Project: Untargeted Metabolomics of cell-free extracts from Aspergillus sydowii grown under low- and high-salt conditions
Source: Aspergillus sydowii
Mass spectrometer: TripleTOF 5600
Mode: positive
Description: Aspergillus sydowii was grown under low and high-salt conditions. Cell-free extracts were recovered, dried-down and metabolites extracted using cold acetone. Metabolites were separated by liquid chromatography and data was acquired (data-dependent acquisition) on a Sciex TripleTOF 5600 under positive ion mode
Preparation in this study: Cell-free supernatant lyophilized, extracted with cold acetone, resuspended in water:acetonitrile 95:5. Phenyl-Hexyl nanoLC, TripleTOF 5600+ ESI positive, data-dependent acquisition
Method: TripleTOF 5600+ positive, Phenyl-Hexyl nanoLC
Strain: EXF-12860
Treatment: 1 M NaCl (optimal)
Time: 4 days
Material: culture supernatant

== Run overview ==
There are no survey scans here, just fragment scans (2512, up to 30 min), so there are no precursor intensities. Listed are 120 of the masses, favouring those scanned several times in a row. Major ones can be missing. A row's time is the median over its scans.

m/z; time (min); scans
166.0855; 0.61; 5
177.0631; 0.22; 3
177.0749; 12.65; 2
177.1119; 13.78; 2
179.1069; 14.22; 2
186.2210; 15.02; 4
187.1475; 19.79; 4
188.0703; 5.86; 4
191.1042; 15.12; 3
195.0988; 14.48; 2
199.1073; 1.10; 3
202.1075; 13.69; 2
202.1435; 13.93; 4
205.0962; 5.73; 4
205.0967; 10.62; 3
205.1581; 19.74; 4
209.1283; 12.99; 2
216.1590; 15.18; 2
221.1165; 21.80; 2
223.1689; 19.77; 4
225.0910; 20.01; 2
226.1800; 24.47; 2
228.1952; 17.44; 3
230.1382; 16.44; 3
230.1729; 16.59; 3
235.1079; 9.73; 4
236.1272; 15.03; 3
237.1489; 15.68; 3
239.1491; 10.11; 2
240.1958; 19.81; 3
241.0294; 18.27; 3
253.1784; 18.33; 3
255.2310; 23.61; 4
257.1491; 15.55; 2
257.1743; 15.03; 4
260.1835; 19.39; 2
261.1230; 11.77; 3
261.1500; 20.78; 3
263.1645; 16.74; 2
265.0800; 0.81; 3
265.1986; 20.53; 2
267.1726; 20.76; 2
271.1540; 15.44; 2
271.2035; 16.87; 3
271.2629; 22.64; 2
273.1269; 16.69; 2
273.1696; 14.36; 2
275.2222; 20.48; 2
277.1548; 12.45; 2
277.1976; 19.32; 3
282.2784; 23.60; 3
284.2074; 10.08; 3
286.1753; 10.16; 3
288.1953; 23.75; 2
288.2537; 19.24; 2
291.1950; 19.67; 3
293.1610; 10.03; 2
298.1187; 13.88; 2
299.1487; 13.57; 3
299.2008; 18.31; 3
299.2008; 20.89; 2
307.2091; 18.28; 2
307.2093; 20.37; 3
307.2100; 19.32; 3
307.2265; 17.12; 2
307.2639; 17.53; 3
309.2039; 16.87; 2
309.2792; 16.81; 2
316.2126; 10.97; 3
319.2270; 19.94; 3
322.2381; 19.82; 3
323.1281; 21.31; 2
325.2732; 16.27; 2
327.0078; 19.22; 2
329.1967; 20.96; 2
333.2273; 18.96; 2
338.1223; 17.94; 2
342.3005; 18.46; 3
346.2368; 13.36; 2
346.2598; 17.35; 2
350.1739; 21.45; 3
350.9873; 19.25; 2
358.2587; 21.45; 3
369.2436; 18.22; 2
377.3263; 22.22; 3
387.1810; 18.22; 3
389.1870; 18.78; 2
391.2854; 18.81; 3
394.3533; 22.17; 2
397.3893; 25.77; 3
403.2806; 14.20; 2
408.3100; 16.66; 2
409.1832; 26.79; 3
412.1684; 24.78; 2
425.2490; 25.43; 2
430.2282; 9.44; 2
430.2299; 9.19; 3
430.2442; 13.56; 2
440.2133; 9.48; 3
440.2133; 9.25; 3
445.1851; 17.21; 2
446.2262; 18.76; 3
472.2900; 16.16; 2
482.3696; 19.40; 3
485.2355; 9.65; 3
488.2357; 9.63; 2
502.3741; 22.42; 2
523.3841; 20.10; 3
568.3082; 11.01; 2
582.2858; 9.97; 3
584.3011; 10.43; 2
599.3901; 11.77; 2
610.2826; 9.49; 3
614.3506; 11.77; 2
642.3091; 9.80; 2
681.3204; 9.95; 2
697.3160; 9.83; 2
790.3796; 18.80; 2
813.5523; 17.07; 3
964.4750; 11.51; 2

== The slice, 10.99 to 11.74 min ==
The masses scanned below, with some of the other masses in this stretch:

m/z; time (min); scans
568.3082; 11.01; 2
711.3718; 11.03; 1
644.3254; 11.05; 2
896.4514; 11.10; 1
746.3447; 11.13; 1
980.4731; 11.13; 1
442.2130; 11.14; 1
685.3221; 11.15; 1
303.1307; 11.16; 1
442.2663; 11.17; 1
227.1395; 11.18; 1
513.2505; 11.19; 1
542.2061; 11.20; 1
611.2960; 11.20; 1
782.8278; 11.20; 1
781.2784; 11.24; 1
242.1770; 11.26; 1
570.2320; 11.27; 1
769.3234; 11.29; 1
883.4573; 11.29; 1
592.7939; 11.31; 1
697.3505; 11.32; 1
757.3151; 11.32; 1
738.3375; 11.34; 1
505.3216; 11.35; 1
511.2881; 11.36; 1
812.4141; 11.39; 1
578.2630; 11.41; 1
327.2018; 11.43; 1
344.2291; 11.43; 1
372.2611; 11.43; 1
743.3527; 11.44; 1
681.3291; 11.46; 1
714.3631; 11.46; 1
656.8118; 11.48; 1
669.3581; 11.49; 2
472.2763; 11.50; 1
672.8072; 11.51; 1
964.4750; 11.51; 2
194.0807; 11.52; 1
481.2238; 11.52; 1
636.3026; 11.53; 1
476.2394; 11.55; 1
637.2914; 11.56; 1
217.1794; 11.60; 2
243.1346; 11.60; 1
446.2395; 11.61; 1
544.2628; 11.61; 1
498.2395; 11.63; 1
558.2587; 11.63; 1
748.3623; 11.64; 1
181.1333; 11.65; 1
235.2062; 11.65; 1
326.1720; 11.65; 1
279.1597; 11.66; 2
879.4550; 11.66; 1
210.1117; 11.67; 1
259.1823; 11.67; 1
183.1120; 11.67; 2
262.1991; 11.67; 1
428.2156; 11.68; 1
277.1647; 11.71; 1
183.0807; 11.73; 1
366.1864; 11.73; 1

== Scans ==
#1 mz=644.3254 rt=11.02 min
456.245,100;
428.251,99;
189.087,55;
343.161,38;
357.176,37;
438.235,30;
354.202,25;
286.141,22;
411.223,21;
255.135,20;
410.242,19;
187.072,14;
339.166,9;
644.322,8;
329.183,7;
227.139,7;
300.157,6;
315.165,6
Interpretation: C27H46N7O11+; most likely C27H45N7O11 as [M+H]+. No structure assigned. This scan alone may not settle the call.
Peak formulas, by exact mass: m/z 644.322 C27H46N7O11+ (precursor); m/z 227.139 C11H19N2O3+

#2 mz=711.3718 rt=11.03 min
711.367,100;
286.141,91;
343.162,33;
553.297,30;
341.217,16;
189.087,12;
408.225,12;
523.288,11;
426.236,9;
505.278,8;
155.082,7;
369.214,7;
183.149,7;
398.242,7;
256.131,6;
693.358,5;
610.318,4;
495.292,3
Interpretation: Ranked ion formulas (unconfirmed): C35H55N2O13+ 0.13. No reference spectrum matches.

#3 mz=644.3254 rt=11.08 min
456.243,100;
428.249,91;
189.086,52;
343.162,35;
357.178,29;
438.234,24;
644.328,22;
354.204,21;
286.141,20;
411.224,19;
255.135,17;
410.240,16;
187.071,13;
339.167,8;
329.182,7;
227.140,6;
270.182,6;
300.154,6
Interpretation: C27H46N7O11+; most likely C27H45N7O11 as [M+H]+. No structure assigned.
Peak formulas, by exact mass: m/z 644.328 C27H46N7O11+ (precursor); m/z 270.182 C13H24N3O3+; m/z 227.140 C11H19N2O3+

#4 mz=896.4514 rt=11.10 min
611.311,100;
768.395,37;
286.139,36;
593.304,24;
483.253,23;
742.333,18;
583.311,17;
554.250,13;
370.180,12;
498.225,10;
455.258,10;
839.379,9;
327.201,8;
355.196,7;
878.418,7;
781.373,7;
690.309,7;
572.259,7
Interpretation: Tentative composition C38H62N11O14+. This ion alone may not settle the call.
Peak formulas, by exact mass: m/z 781.373 C34H53N8O13+

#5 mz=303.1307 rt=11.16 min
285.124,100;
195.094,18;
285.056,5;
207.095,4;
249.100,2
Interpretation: C16H19N2O4+; most likely C16H18N2O4 as [M+H]+. No structure assigned.
Peak formulas, by exact mass: m/z 285.124 C16H17N2O3+ (H2O lost)

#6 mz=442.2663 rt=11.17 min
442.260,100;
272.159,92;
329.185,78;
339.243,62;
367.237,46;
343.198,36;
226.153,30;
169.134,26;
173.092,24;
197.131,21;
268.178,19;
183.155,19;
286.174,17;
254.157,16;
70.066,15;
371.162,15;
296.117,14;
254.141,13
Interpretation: Losses from the precursor: C2H5NO2 to 367.237. Small ions: 70.066 C4H8N+. Commonly read as 70.066 (proline immonium), though other structures fit. Formula: undetermined. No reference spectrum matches.

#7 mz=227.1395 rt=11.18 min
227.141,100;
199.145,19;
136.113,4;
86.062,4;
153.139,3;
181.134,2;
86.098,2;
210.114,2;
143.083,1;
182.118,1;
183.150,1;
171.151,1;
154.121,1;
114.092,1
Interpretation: The ion is C11H19N2O3+.
Peak formulas, by exact mass: m/z 227.141 C11H19N2O3+ (precursor); m/z 210.114 C11H16NO3+ (NH3 lost); m/z 199.145 C10H19N2O2+ (CO lost); m/z 183.150 C10H19N2O+ (CO2 lost); m/z 182.118 C10H16NO2+ (CH3NO lost); m/z 181.134 C10H17N2O+ (CH2O2 lost); m/z 153.139 C9H17N2+ (C2H2O3 lost); m/z 143.083 C6H11N2O2+ (C5H8O lost); m/z 136.113 C9H14N+ (C2H5NO3 lost)

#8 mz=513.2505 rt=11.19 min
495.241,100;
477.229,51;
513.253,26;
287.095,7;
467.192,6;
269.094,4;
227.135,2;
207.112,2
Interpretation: Losses from the precursor: H2O to 495.241, 2 H2O to 477.229. Formula: undetermined. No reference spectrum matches.

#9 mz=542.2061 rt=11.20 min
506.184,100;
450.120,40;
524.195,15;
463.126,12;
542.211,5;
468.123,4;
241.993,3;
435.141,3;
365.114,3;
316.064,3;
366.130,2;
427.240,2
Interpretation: Losses from the precursor: H2O to 524.195, 2 H2O to 506.184. Formula: undetermined. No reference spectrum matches.

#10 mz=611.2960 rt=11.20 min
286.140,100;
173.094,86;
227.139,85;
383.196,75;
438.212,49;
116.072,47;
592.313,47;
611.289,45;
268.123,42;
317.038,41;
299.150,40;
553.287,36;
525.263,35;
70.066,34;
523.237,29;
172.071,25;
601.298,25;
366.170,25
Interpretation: Small ions: 116.072 C5H10NO2+, 70.066 C4H8N+. Commonly read as 70.066 (proline immonium), though other structures fit. Formula: undetermined. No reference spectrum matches.

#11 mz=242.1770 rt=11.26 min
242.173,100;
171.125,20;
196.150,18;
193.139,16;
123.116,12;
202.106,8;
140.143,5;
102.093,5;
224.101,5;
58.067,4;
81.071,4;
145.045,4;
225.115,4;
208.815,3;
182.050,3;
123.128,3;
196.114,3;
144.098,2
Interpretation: Small ions: 140.143 C9H18N+, 102.093 C5H12NO+, 81.071 C6H9+. Formula: undetermined. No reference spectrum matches.

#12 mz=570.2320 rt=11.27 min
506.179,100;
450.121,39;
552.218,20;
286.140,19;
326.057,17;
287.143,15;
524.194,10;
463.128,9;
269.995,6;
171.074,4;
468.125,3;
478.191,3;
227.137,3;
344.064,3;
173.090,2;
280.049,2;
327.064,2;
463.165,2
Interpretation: Losses from the precursor: C2H6O to 524.194. Formula: undetermined. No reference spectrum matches.

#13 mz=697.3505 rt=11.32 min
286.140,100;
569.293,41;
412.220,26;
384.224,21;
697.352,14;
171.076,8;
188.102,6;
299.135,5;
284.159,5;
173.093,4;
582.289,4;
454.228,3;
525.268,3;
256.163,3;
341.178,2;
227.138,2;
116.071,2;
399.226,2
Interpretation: Tentatively CC(C)CC(NC(=O)CNC(=O)C1CC(O)CN1C(=O)C(C)NC(=O)CN)C(=O)N1CC(O)CC1C(=O)NCC(=O)N1CCCC1C(=O)O or a related isomer (C30H48N8O11, [M+H]+).
Peak formulas, by exact mass: m/z 697.352 C30H49N8O11+ (precursor); m/z 188.102 C7H14N3O3+; m/z 173.093 C7H13N2O3+; m/z 171.076 C7H11N2O3+
Candidates for C30H48N8O11 [M+H]+, with the chance of each: CC(C)CC(NC(=O)CNC(=O)C1CC(O)CN1C(=O)C(C)NC(=O)CN)C(=O)N1CC(O)CC1C(=O)NCC(=O)N1CCCC1C(=O)O 10%; something else 90%

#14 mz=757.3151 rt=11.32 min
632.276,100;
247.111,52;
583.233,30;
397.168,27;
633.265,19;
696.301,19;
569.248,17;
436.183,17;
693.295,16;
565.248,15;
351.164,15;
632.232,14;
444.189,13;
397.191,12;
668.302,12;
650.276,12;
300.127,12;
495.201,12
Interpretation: Losses from the precursor: CH2O2 + H2O to 693.295. Formula: undetermined. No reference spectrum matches.

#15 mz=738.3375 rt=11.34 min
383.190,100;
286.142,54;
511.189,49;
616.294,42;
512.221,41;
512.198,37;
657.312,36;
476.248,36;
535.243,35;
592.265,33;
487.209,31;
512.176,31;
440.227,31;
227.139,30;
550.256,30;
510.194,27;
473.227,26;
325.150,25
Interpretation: Ranked ion formulas (unconfirmed): C40H53NO10P+ 0.16. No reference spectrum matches.

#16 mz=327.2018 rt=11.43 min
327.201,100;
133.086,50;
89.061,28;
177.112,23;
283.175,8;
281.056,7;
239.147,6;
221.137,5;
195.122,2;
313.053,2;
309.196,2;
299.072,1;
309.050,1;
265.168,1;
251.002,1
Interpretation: The ion is C14H31O8+. Likely class: Organooxygen compounds.
Peak formulas, by exact mass: m/z 327.201 C14H31O8+ (precursor); m/z 283.175 C12H27O7+ (C2H4O lost); m/z 239.147 C10H23O6+ (C4H8O2 lost); m/z 221.137 C10H21O5+; m/z 195.122 C8H19O5+; m/z 177.112 C8H17O4+; m/z 133.086 C6H13O3+; m/z 89.061 C4H9O2+

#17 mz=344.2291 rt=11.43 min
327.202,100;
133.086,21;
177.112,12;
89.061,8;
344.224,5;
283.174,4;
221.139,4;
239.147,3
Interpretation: heptaethylene glycol, OCCOCCOCCOCCOCCOCCOCCO; C14H30O8, [M+NH4]+. No standard was run. Likely class: Organooxygen compounds.
Peak formulas, by exact mass: m/z 344.224 C14H34NO8+ (precursor); m/z 327.202 C14H31O8+ (NH3 lost); m/z 177.112 C8H17O4+; m/z 133.086 C6H13O3+; m/z 89.061 C4H9O2+
Candidates for C14H30O8 [M+NH4]+, with the chance of each: heptaethylene glycol, OCCOCCOCCOCCOCCOCCOCCO 97%; something else 3%

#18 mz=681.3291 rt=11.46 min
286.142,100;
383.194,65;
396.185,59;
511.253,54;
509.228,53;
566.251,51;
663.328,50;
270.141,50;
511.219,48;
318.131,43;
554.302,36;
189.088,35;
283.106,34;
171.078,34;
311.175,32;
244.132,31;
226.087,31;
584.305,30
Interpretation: Formula: undetermined. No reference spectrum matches.

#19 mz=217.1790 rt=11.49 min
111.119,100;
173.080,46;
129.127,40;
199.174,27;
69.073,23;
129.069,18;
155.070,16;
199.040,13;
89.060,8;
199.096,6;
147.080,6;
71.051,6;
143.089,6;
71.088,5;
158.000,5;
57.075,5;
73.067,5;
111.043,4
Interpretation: Tentative composition C12H25O3+. This ion alone may not settle the call.

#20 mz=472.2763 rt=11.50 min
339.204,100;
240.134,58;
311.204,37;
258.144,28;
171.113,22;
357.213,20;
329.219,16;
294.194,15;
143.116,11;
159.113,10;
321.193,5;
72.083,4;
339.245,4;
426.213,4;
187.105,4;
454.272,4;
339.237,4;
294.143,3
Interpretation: C21H38N5O7+; most likely C21H37N5O7 as [M+H]+. No structure assigned.
Peak formulas, by exact mass: m/z 357.213 C16H29N4O5+; m/z 339.204 C16H27N4O4+; m/z 329.219 C15H29N4O4+; m/z 311.204 C14H31O7+; m/z 258.144 C11H20N3O4+; m/z 240.134 C11H18N3O3+; m/z 171.113 C8H15N2O2+; m/z 159.113 C7H15N2O2+

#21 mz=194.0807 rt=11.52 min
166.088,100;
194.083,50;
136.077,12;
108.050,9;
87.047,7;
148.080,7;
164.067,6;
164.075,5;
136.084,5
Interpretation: Tentative composition C10H12NO3+. This spectrum alone may not be enough to confirm it.

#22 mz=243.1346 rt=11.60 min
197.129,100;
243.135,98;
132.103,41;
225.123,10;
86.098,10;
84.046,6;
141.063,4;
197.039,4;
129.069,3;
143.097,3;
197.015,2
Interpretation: The ion is C11H19N2O4+. Likely class: Carboxylic acids and derivatives.
Peak formulas, by exact mass: m/z 243.135 C11H19N2O4+ (precursor); m/z 225.123 C11H17N2O3+ (H2O lost); m/z 197.129 C10H17N2O2+ (CH2O2 lost); m/z 132.103 C6H14NO2+; m/z 86.098 C5H12N+; m/z 84.046 C4H6NO+

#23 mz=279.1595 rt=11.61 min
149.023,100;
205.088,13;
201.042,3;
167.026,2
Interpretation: Tentatively Dibutyl phthalate, CCCCOC(=O)c1ccccc1C(=O)OCCCC or a related isomer (C16H22O4, [M+H]+). Likely class: Benzene and substituted derivatives.
Peak formulas, by exact mass: m/z 205.088 C12H13O3+ (C4H10O lost); m/z 149.023 C8H5O3+
Candidates for C16H22O4 [M+H]+, with the chance of each: Dibutyl phthalate, CCCCOC(=O)c1ccccc1C(=O)OCCCC 41%; Butyl isobutyl phthalate, CCCCOC(=O)c1ccccc1C(=O)OCC(C)C 12%; Octyl hydrogen phthalate, CCCCCCCCOC(=O)c1ccccc1C(=O)O 8%; Diisobutyl phthalate, CC(C)COC(=O)c1ccccc1C(=O)OCC(C)C 3%; something else 36%

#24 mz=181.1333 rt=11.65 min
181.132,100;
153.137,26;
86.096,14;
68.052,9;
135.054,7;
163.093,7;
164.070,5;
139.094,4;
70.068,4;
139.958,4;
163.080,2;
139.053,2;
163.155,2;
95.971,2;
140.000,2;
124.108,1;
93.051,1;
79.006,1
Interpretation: Tentative composition C10H17N2O+.
Peak formulas, by exact mass: m/z 181.132 C10H17N2O+ (precursor); m/z 153.137 C9H17N2+ (CO lost); m/z 86.096 C5H12N+ (C5H5NO lost)

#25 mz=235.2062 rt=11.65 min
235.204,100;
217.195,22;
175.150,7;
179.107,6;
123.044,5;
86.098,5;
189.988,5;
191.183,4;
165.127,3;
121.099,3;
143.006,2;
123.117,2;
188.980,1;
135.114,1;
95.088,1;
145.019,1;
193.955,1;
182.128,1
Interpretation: Losses from the precursor: H2O to 217.195. Small ions: 123.117 C9H15+. Formula: undetermined. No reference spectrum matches.

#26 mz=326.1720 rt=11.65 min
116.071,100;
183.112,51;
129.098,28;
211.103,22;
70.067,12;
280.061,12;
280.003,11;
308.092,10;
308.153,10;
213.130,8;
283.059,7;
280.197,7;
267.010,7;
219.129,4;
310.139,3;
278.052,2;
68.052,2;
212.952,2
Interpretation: Small ions: 116.071 C5H10NO2+, 70.067 C4H8N+. Formula: undetermined. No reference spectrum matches.

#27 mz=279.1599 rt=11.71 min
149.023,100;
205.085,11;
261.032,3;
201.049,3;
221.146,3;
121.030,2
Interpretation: C16H23O4+; most likely C16H22O4 as [M+H]+. No structure assigned. Likely class: Benzene and substituted derivatives.
Peak formulas, by exact mass: m/z 205.085 C12H13O3+ (C4H10O lost); m/z 149.023 C8H5O3+

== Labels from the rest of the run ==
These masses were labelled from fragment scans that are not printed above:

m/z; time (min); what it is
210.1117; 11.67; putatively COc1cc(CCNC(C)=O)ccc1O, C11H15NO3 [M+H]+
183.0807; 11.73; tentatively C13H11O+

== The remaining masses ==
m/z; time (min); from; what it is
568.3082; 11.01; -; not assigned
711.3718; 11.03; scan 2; not assigned
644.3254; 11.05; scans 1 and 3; probably C27H45N7O11 [M+H]+
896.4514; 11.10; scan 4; tentatively C38H62N11O14+
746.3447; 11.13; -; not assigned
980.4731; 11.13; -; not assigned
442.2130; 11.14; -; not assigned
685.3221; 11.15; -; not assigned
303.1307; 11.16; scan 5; probably C16H18N2O4 [M+H]+
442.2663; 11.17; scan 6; not assigned
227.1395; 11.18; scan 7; C11H19N2O3+
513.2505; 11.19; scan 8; not assigned
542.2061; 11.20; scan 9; not assigned
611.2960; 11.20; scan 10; not assigned
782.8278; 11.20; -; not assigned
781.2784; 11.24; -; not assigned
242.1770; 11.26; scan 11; not assigned
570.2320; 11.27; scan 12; not assigned
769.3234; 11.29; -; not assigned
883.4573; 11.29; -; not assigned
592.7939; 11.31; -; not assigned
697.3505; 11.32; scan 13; tentatively CC(C)CC(NC(=O)CNC(=O)C1CC(O)CN1C(=O)C(C)NC(=O)CN)C(=O)N1CC(O)CC1C(=O)NCC(=O)N1CCCC1C(=O)O or an isomer, C30H48N8O11 [M+H]+
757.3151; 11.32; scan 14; not assigned
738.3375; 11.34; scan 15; not assigned
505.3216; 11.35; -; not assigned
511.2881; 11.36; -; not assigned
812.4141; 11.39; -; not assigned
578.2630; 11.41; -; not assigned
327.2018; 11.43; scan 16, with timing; probably [M+H]+ of the molecule that gives 344.2291 (heptaethylene glycol), usually a lab contaminant
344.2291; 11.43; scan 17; heptaethylene glycol, C14H30O8 [M+NH4]+, usually a lab contaminant
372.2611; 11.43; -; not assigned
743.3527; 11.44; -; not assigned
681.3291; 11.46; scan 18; not assigned
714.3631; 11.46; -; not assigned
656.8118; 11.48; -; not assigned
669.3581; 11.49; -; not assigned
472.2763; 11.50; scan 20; probably C21H37N5O7 [M+H]+
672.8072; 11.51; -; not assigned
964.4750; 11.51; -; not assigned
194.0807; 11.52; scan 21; tentatively C10H12NO3+
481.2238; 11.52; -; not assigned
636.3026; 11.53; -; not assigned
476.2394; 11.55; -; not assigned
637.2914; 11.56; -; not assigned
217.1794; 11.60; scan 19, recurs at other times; tentatively C12H25O3+ (perhaps background, or a peak's tail)
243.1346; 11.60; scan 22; C11H19N2O4+
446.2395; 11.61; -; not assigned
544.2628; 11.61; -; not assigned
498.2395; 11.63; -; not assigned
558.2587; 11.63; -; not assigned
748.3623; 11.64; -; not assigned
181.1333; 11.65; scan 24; tentatively C10H17N2O+
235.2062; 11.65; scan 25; not assigned
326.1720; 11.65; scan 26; not assigned
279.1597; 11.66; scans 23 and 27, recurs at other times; tentatively Dibutyl phthalate or an isomer, C16H22O4 [M+H]+, usually a lab contaminant (perhaps background, or a peak's tail)
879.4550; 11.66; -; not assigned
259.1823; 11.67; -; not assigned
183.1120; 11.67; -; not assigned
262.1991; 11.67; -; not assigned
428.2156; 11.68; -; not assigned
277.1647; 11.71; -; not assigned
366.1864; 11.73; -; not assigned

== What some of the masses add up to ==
- At 11.43 min, 2 masses probably come from one molecule, heptaethylene glycol (C14H30O8), usually a lab contaminant: 344.2291 [M+NH4]+ and 327.2018 [M+H]+.